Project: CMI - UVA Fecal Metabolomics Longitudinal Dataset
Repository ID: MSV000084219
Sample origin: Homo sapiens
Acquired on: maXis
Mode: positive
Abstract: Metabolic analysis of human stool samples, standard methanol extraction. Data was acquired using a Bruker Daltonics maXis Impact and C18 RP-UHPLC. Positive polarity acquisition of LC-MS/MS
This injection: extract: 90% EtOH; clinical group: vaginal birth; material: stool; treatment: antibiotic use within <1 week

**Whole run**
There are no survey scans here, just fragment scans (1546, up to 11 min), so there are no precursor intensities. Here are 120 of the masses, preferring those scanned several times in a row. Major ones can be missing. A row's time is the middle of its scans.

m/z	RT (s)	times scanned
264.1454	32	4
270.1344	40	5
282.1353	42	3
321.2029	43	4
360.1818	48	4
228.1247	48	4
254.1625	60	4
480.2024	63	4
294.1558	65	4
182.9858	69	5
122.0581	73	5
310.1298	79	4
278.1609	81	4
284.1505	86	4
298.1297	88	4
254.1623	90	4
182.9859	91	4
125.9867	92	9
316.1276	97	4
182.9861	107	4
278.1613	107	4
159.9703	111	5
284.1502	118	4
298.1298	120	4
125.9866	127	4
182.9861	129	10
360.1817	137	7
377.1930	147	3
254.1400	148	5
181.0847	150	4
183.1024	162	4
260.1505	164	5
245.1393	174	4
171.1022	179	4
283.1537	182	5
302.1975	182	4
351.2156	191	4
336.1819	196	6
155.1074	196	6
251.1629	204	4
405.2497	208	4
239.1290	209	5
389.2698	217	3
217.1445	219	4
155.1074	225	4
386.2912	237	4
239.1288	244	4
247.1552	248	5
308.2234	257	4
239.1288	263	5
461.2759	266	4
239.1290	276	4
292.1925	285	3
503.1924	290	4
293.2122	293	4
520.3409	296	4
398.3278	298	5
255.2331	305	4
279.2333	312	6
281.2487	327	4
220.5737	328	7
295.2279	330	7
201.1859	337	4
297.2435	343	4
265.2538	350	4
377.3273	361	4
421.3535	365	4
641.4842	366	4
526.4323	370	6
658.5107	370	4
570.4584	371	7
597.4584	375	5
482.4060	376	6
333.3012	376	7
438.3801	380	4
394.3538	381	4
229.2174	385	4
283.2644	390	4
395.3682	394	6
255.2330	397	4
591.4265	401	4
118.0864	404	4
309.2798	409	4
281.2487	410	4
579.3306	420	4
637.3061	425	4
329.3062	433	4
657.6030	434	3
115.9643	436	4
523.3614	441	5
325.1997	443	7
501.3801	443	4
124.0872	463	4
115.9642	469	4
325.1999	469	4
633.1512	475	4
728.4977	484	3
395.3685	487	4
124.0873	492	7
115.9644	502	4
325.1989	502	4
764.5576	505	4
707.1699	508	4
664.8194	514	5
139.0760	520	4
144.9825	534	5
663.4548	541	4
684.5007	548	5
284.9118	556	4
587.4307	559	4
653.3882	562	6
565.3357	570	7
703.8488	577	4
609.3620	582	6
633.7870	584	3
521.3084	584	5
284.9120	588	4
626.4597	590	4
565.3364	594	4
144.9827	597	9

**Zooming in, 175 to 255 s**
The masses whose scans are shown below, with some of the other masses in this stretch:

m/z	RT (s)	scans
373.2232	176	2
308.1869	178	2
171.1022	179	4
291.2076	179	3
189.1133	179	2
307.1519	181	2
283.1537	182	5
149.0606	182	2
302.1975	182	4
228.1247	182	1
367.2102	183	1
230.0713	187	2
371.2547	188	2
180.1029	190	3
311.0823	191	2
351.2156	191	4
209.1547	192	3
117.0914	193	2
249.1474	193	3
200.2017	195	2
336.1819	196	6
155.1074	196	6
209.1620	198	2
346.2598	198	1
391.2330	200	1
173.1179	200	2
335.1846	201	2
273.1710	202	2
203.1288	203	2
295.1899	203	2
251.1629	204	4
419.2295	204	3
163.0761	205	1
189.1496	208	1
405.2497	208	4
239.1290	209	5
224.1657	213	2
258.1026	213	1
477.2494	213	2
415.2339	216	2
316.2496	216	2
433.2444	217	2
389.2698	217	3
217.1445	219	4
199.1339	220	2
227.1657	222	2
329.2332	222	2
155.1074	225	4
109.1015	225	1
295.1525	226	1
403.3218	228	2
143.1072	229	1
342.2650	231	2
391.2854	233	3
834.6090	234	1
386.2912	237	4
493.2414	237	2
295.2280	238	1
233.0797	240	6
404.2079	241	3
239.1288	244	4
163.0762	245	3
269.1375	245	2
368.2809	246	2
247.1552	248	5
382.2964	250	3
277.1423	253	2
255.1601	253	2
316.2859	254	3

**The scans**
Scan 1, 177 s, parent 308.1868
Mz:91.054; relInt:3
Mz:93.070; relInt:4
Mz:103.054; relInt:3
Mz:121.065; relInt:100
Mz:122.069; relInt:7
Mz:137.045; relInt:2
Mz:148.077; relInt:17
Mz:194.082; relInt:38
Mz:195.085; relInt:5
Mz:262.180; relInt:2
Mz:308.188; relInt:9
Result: Likely formula C17H25NO4 ([M+H]+, ion C17H26NO4+). (p = 0.99). Likely class: Carboxylic acids and derivatives.
Fragment ions:
- 93.070 C7H9+
- 121.065 C8H9O+
- 148.077 C9H10NO+
- 194.082 C10H12NO3+
- 308.188 C17H26NO4+ (precursor)
Structure candidates for C17H25NO4 [M+H]+, most likely first:
- CCCCCC(=O)CC(NCCc1ccc(O)cc1)C(=O)O (in silico): 0.17
- not listed: 0.83

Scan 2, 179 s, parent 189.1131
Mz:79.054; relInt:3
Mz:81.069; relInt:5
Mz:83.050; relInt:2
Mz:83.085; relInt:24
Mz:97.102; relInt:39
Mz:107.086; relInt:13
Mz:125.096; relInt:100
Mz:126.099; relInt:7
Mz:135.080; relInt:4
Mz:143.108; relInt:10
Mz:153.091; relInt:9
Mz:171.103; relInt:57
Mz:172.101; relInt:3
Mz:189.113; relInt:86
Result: Neutral formula C9H16O4 ([M+H]+); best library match Azelaic acid, SMILES O=C(O)CCCCCCCC(=O)O. Shorthand FA 9:1;O2. (Lipids and lipid-like molecules > Fatty Acyls).
Fragment ions:
- 83.085 C6H11+
- 97.102 C7H13+
- 107.086 C8H11+
- 125.096 C8H13O+
- 135.080 C9H11O+
- 143.108 C8H15O2+
- 153.091 C9H13O2+
- 171.103 C9H15O3+
- 189.113 C9H17O4+ (precursor)

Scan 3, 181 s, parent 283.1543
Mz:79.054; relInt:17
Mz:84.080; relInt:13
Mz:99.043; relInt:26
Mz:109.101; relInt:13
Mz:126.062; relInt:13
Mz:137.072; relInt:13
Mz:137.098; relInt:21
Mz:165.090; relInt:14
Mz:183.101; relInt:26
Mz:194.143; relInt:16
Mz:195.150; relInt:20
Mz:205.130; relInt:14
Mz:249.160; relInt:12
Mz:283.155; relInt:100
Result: Fragments with one fitting formula: 137.072 C7H9N2O+, 109.101 C8H13+, 84.080 C5H10N+, 79.054 C6H7+.

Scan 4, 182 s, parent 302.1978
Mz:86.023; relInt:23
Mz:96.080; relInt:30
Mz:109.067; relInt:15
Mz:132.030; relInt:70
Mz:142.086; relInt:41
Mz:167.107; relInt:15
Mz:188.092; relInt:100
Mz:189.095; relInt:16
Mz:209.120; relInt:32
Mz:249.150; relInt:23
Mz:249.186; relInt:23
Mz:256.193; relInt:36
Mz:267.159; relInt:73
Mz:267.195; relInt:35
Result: Tentative composition C15H28NO5+. (p = 0.86).
Fragment ions:
- 86.023 C3H4NO2+
- 96.080 C6H10N+
- 132.030 C4H6NO4+
- 142.086 C7H12NO2+
- 167.107 C10H15O2+
- 188.092 C8H14NO4+
- 249.150 C15H21O3+

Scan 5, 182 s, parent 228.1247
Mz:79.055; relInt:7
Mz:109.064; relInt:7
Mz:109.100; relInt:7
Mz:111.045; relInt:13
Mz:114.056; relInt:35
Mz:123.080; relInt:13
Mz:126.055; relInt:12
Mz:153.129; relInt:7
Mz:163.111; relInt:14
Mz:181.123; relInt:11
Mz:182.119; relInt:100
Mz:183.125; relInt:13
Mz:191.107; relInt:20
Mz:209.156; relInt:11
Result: Likely formula C11H17NO4 ([M+H]+, ion C11H18NO4+). (p = 0.94). Likely class: Carboxylic acids and derivatives.
Fragment ions:
- 79.055 C6H7+
- 111.045 C6H7O2+
- 114.056 C5H8NO2+
- 126.055 C6H8NO2+
- 182.119 C10H16NO2+

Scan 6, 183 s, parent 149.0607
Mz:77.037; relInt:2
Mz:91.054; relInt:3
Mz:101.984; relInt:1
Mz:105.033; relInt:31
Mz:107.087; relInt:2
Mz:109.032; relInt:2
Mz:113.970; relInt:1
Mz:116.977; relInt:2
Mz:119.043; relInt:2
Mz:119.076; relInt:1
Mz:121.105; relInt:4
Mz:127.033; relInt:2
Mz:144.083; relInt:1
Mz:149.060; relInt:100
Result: Tentative composition C9H9O2+. (p = 0.59).
Fragment ions:
- 91.054 C7H7+
- 105.033 C7H5O+
- 149.060 C9H9O2+ (precursor)

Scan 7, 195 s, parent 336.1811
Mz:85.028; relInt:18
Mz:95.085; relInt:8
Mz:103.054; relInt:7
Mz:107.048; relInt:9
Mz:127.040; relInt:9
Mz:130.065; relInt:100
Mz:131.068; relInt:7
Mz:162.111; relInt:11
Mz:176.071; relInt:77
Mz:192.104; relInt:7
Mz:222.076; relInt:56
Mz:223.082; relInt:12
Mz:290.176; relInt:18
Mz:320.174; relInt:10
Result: Likely formula C18H25NO5 ([M+H]+, ion C18H26NO5+). (p = 0.92). Likely class: Carboxylic acids and derivatives.
Fragment ions:
- 85.028 C4H5O2+
- 95.085 C7H11+
- 103.054 C8H7+
- 127.040 C6H7O3+
- 130.065 C9H8N+
- 176.071 C10H10NO2+
- 222.076 C11H12NO4+
- 290.176 C17H24NO3+
Structure candidates for C18H25NO5 [M+H]+, most likely first:
- CCCCCC(=O)CC(NC(Cc1ccccc1)C(=O)O)C(=O)O (in silico): 0.17
- not listed: 0.83

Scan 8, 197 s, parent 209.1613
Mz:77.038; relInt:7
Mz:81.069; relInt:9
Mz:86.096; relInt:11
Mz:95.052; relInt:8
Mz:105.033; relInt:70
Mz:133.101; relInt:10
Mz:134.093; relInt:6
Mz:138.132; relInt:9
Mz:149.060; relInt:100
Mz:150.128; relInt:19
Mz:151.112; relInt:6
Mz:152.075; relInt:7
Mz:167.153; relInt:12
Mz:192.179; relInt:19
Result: Fragments with one fitting formula: 86.096 C5H12N+.

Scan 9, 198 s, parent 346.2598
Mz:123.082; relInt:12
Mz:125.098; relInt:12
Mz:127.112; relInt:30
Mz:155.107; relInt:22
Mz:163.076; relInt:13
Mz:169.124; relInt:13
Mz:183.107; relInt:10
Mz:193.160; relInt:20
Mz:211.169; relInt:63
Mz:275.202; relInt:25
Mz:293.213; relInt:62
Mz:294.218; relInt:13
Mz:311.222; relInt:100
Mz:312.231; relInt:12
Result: Likely formula C18H32O5 ([M+NH4]+, ion C18H36NO5+). (p = 0.95).
Fragment ions:
- 127.112 C8H15O+
- 155.107 C9H15O2+
- 163.076 C10H11O2+
- 211.169 C13H23O2+
- 275.202 C18H27O2+
- 293.213 C18H29O3+
- 311.222 C18H31O4+

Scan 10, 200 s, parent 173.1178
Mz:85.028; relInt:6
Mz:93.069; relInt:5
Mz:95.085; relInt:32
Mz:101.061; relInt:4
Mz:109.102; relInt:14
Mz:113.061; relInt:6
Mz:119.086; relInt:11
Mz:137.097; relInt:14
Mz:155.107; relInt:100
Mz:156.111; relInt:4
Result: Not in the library, but it fragments like gamma-Decalactone (CCCCCCC1CCC(=O)O1) offset by +1.9793 = +O -CH2. Ion C9H17O3+, neutral C9H16O3. The scaffold is a hypothesis.
Fragment ions:
- 85.028 C4H5O2+
- 93.069 C7H9+
- 95.085 C7H11+
- 101.061 C5H9O2+
- 109.102 C8H13+
- 113.061 C6H9O2+
- 119.086 C9H11+
- 137.097 C9H13O+
- 155.107 C9H15O2+

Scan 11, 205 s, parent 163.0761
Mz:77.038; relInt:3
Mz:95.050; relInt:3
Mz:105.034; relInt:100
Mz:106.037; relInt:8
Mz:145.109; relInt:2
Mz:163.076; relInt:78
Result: The ion is C10H11O2+. Possibly formed in the source. (p = 1.00).
Fragment ions:
- 105.034 C7H5O+
- 163.076 C10H11O2+ (precursor)

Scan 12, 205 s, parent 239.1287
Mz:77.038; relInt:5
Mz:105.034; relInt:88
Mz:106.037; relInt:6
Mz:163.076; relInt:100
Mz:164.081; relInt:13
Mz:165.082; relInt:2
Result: Likely formula C13H18O4 ([M+H]+, ion C13H19O4+). (p = 1.00). Likely class: Benzene and substituted derivatives.
Fragment ions:
- 105.034 C7H5O+
- 163.076 C10H11O2+

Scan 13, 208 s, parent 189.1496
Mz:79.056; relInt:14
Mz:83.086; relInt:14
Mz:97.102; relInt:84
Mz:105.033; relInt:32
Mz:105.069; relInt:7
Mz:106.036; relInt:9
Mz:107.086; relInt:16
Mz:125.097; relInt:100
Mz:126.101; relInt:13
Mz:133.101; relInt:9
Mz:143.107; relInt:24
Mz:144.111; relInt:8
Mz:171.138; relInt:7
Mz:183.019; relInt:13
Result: Tentative composition C10H21O3+. This spectrum alone may not be enough to confirm it. (p = 0.63).
Fragment ions:
- 83.086 C6H11+
- 97.102 C7H13+
- 107.086 C8H11+
- 125.097 C8H13O+
- 143.107 C8H15O2+
- 171.138 C10H19O2+
Structure candidates for C10H20O3 [M+H]+, most likely first:
- ethyl 8-hydroxyoctanoate, CCOC(=O)CCCCCCCO: 0.24
- not listed: 0.76

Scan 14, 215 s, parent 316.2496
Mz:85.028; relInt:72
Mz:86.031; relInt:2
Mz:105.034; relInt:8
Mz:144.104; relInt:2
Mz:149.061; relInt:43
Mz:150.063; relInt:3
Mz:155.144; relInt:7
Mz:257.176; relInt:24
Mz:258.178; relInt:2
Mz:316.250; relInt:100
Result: The ion is C17H34NO4+. (p = 1.00). Likely class: Fatty Acyls.
Fragment ions:
- 85.028 C4H5O2+
- 105.034 C7H5O+
- 149.061 C9H9O2+
- 155.144 C10H19O+
- 257.176 C14H25O4+
- 316.250 C17H34NO4+ (precursor)

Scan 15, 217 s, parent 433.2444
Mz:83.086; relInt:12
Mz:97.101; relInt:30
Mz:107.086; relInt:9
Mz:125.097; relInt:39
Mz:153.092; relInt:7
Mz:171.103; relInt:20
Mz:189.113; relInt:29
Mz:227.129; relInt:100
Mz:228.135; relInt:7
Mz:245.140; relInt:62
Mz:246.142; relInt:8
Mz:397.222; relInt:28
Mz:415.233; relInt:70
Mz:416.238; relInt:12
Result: Tentative composition C21H37O9+.
Fragment ions:
- 83.086 C6H11+
- 97.101 C7H13+
- 107.086 C8H11+
- 125.097 C8H13O+
- 153.092 C9H13O2+
- 171.103 C9H15O3+
- 189.113 C9H17O4+
- 227.129 C12H19O4+
- 245.140 C12H21O5+
- 397.222 C21H33O7+
- 415.233 C21H35O8+

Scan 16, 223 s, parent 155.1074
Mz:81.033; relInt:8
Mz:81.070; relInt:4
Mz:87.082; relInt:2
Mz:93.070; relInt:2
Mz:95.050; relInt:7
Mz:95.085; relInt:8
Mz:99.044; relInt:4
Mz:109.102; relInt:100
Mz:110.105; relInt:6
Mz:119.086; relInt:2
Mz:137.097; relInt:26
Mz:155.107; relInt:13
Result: The ion is C9H15O2+. (p = 1.00).
Fragment ions:
- 81.033 C5H5O+
- 95.050 C6H7O+
- 95.085 C7H11+
- 109.102 C8H13+
- 137.097 C9H13O+
- 155.107 C9H15O2+ (precursor)

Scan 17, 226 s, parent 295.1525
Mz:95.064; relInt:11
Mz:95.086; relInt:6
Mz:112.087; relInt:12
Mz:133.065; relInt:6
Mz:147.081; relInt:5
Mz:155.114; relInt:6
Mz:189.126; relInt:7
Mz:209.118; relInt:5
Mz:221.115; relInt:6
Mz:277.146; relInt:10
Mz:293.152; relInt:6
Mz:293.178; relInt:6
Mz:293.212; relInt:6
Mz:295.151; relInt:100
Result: Tentative composition C14H24NaO5+. Another ion of the same compound would help confirm this.

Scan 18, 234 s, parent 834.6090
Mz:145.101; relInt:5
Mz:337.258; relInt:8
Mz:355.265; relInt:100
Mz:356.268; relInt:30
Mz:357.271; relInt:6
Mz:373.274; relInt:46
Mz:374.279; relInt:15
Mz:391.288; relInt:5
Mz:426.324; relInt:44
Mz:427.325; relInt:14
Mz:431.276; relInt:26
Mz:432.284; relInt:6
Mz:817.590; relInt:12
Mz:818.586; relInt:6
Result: The ion is C48H84NO10+. (p = 0.97). Likely class: Steroids and steroid derivatives.
Fragment ions:
- 145.101 C11H13+
- 337.258 C17H37O6+
- 355.265 C24H35O2+
- 373.274 C24H37O3+
- 426.324 C24H44NO5+
- 431.276 C33H35+

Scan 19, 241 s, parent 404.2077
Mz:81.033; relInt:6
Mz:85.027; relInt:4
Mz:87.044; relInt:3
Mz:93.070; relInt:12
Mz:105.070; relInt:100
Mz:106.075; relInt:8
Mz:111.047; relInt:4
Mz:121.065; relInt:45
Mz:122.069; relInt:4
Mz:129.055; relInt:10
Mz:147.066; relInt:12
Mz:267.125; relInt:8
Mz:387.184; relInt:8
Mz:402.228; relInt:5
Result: Likely formula C22H26O6 ([M+NH4]+, ion C22H30NO6+). (p = 0.93).
Fragment ions:
- 81.033 C5H5O+
- 93.070 C7H9+
- 105.070 C8H9+
- 121.065 C8H9O+
- 129.055 C6H9O3+
- 147.066 C6H11O4+
Structure candidates for C22H26O6 [M+NH4]+, most likely first:
- Cc1ccc(C2OC3COC(c4ccc(C)cc4)OC3C(C(O)CO)O2)cc1: 0.47
- Cc1ccc(C2OCC(C(O)C(O)C3COC(c4ccc(C)cc4)O3)O2)cc1: 0.09
- Cc1ccccc1C1OC2COC(c3ccccc3C)OC2C(C(O)CO)O1: 0.04
- Cc1ccc(C2OCC(C3OC(c4ccc(C)cc4)OC3C(O)CO)O2)cc1: 0.03
- not listed: 0.37

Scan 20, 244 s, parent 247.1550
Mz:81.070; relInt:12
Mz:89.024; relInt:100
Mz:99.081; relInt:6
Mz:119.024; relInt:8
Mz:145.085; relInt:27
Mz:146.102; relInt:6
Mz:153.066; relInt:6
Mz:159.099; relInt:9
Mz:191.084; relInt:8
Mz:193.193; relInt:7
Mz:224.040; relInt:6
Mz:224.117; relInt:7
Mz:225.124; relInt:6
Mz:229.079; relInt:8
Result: Likely formula C12H22O5 ([M+H]+, ion C12H23O5+). (p = 0.72).
Fragment ions:
- 81.070 C6H9+
- 89.024 C3H5O3+
- 99.081 C6H11O+
Structure candidates for C12H22O5 [M+H]+, most likely first:
- butyl 2-(2-butoxy-2-oxoethoxy)acetate, CCCCOC(=O)COCC(=O)OCCCC: 0.15
- dibutyl (s)-malate, CCCCOC(=O)CC(O)C(=O)OCCCC: 0.06
- not listed: 0.79

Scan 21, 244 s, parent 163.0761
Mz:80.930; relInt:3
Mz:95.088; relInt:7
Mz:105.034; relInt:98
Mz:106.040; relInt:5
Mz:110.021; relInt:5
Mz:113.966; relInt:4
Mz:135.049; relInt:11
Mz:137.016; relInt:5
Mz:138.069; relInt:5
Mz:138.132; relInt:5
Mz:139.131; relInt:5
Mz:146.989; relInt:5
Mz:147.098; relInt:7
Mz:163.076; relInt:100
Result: Tentative composition C10H11O2+. Possibly formed in the source. (p = 0.83).
Fragment ions:
- 105.034 C7H5O+
- 163.076 C10H11O2+ (precursor)

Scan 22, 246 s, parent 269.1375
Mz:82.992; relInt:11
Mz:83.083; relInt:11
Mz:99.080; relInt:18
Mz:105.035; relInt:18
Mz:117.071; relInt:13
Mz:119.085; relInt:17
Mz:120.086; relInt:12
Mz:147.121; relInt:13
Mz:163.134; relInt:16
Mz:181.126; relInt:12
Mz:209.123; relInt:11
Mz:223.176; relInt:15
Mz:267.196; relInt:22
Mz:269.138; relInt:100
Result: Elutes with scan 20, and the two masses fit one molecule, C12H22O5, as [M+H]+ there and [M+Na]+ here. That would make the ion C12H22NaO5+.

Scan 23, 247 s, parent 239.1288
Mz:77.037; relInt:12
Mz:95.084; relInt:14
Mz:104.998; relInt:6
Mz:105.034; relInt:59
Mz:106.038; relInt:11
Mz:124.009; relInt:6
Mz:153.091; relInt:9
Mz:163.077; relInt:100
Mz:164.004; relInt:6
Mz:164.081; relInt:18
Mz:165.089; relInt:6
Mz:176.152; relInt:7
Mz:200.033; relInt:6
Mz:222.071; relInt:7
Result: Likely formula C13H18O4 ([M+H]+, ion C13H19O4+). (p = 0.84). Likely class: Benzene and substituted derivatives.
Fragment ions:
- 105.034 C7H5O+
- 153.091 C9H13O2+
- 163.077 C10H11O2+
Structure candidates for C13H18O4 [M+H]+, most likely first:
- 1-(2-hydroxypropoxy)propan-2-yl benzoate, CC(O)COCC(C)OC(=O)c1ccccc1: 0.07
- [(2R,5S)-1,5-dihydroxyhexan-2-yl] benzoate, CC(O)CCC(CO)OC(=O)c1ccccc1: 0.04
- [(4S,5S)-4,5-dihydroxyhexan-2-yl] benzoate, CC(CC(O)C(C)O)OC(=O)c1ccccc1: 0.04
- 1-(1-hydroxypropan-2-yloxy)propan-2-yl benzoate, CC(CO)OCC(C)OC(=O)c1ccccc1: 0.03
- not listed: 0.82

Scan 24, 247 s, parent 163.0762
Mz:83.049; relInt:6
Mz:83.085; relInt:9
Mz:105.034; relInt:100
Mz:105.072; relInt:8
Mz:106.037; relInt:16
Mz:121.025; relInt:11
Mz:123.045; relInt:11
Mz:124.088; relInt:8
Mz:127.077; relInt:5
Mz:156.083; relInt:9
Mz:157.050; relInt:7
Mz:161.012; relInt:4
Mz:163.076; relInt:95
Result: Tentative composition C10H11O2+. Possibly formed in the source. (p = 0.85).
Fragment ions:
- 83.049 C5H7O+
- 105.034 C7H5O+
- 123.045 C7H7O2+
- 163.076 C10H11O2+ (precursor)

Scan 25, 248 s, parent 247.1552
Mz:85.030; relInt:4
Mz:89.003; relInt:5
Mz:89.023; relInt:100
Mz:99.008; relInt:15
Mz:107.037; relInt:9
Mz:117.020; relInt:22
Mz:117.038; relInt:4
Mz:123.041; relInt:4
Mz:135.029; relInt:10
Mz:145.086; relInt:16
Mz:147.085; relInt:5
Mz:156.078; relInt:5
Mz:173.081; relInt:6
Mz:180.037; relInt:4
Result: [M+H]+ of C12H22O5, probably dibutyl (s)-malate, CCCCOC(=O)CC(O)C(=O)OCCCC. (p = 0.71).
Fragment ions:
- 85.030 C4H5O2+
- 89.023 C3H5O3+
- 99.008 C4H3O3+
- 135.029 C4H7O5+
- 145.086 C7H13O3+
- 173.081 C8H13O4+
Structure candidates for C12H22O5 [M+H]+, most likely first:
- dibutyl (s)-malate, CCCCOC(=O)CC(O)C(=O)OCCCC: 0.71
- not listed: 0.29

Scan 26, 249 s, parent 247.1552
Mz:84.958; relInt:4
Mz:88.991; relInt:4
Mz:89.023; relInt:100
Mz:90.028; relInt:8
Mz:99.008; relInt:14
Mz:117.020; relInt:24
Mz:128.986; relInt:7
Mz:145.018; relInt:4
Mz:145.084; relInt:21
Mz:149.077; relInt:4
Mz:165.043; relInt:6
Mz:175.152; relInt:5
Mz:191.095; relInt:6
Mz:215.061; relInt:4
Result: Likely formula C12H22O5 ([M+H]+, ion C12H23O5+). A better scan would help confirm this. (p = 0.73).
Fragment ions:
- 89.023 C3H5O3+
- 99.008 C4H3O3+
Structure candidates for C12H22O5 [M+H]+, most likely first:
- butyl 2-(2-butoxy-2-oxoethoxy)acetate, CCCCOC(=O)COCC(=O)OCCCC: 0.31
- dibutyl (s)-malate, CCCCOC(=O)CC(O)C(=O)OCCCC: 0.16
- not listed: 0.53

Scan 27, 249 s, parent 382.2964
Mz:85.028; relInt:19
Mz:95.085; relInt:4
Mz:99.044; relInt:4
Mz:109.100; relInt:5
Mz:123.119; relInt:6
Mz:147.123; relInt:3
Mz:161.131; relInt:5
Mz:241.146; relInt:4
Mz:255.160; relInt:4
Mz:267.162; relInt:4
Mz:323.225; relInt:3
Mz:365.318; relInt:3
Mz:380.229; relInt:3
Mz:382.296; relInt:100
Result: The ion is C22H40NO4+.

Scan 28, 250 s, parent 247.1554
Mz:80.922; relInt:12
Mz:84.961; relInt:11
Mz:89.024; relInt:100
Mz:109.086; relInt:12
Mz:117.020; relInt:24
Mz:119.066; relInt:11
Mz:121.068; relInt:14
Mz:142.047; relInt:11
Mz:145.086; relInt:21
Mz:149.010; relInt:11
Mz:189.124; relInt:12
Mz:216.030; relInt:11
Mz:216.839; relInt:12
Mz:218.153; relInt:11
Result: Tentative composition C12H23O5+. Much of the strong signal is not assigned to this ion.

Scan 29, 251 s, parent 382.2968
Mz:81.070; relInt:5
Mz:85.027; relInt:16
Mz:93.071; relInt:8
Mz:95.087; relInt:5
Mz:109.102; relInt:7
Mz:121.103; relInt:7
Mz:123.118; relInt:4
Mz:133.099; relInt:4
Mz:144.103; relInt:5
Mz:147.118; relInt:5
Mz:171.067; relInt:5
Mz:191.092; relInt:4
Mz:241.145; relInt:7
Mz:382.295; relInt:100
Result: Tentative composition C22H40NO4+.

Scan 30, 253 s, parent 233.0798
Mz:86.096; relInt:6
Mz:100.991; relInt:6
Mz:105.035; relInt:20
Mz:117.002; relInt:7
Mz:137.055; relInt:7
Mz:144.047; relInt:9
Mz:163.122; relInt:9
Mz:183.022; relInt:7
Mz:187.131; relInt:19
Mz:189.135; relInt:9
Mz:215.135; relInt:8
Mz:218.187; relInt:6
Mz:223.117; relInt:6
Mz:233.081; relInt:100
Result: Fragments with one fitting formula: 86.096 C5H12N+.

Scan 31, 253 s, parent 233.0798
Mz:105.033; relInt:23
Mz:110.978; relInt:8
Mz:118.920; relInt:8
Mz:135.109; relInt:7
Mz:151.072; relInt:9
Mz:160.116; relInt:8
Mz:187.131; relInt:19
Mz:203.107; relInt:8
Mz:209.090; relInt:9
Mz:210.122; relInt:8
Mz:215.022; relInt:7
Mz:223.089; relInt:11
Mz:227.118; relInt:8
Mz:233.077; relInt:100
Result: No confident match or formula.

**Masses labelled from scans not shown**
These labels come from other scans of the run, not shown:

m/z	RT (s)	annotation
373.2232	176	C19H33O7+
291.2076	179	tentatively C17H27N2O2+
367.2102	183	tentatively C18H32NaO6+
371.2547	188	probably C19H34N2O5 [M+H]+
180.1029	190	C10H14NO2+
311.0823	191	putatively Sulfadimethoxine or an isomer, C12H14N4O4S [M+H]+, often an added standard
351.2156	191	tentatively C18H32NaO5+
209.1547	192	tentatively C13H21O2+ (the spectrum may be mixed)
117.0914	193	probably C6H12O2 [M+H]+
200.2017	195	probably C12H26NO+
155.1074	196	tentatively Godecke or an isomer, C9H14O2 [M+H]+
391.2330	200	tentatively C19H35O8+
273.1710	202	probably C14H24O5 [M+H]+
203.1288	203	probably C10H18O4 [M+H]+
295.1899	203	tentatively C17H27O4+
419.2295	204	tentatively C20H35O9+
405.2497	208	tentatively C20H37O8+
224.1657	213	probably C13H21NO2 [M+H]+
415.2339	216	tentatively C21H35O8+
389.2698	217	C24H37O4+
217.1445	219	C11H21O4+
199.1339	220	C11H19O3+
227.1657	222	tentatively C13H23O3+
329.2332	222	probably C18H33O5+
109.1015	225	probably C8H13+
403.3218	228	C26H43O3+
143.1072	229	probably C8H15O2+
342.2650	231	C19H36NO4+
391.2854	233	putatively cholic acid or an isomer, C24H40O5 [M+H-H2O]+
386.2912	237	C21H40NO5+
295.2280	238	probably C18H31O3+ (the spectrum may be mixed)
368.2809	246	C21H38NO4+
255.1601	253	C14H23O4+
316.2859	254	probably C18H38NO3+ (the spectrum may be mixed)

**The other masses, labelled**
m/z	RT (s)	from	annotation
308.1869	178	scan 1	probably C17H25NO4 [M+H]+
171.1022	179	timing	probably [M+H-H2O]+ of the molecule that gives 189.1133 (putatively Azelaic acid)
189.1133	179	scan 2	putatively Azelaic acid, C9H16O4 [M+H]+
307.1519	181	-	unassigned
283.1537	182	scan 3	unassigned
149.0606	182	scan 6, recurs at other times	tentatively C9H9O2+ (perhaps background, or a peak's tail)
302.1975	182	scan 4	tentatively C15H28NO5+
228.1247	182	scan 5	probably C11H17NO4 [M+H]+
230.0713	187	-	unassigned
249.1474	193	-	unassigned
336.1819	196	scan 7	probably C18H25NO5 [M+H]+
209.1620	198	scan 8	unassigned
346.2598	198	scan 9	probably C18H32O5 [M+NH4]+
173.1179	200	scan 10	C9H17O3+
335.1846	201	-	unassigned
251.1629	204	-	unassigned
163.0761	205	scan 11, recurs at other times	C10H11O2+ (perhaps background, or a peak's tail)
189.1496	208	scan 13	tentatively C10H21O3+
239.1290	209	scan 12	probably C13H18O4 [M+H]+
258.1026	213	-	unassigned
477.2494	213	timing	probably [2M+H]+ of the molecule that gives 239.1290 (C13H18O4)
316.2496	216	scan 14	C17H34NO4+
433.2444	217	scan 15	tentatively C21H37O9+
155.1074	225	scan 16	C9H15O2+
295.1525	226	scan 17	tentatively C14H24NaO5+
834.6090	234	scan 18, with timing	probably [2M+NH4]+ of the molecule that gives 391.2854 (putatively cholic acid or an isomer)
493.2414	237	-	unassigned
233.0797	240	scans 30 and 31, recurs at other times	unassigned (perhaps background, or a peak's tail)
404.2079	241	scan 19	probably C22H26O6 [M+NH4]+
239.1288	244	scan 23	probably C13H18O4 [M+H]+
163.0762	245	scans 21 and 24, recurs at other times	tentatively C10H11O2+ (perhaps background, or a peak's tail)
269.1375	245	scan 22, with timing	probably [M+Na]+ of the molecule that gives 247.1552 (likely dibutyl (s)-malate), usually a lab contaminant
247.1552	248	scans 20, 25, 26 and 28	likely dibutyl (s)-malate, C12H22O5 [M+H]+, usually a lab contaminant
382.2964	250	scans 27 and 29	probably C22H40NO4+
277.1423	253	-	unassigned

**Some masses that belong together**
- At 179 s, 2 masses probably come from one molecule, putatively Azelaic acid (C9H16O4): 189.1133 [M+H]+ and 171.1022 [M+H-H2O]+.
- At 209 s, 2 masses probably come from one molecule, C13H18O4: 239.1290 [M+H]+ and 477.2494 [2M+H]+.
- At 233 s, 2 masses probably come from one molecule, putatively cholic acid or an isomer (C24H40O5): 391.2854 [M+H-H2O]+ and 834.6090 [2M+NH4]+.
- At 248 s, 2 masses probably come from one molecule, likely dibutyl (s)-malate (C12H22O5), usually a lab contaminant: 247.1552 [M+H]+ and 269.1375 [M+Na]+.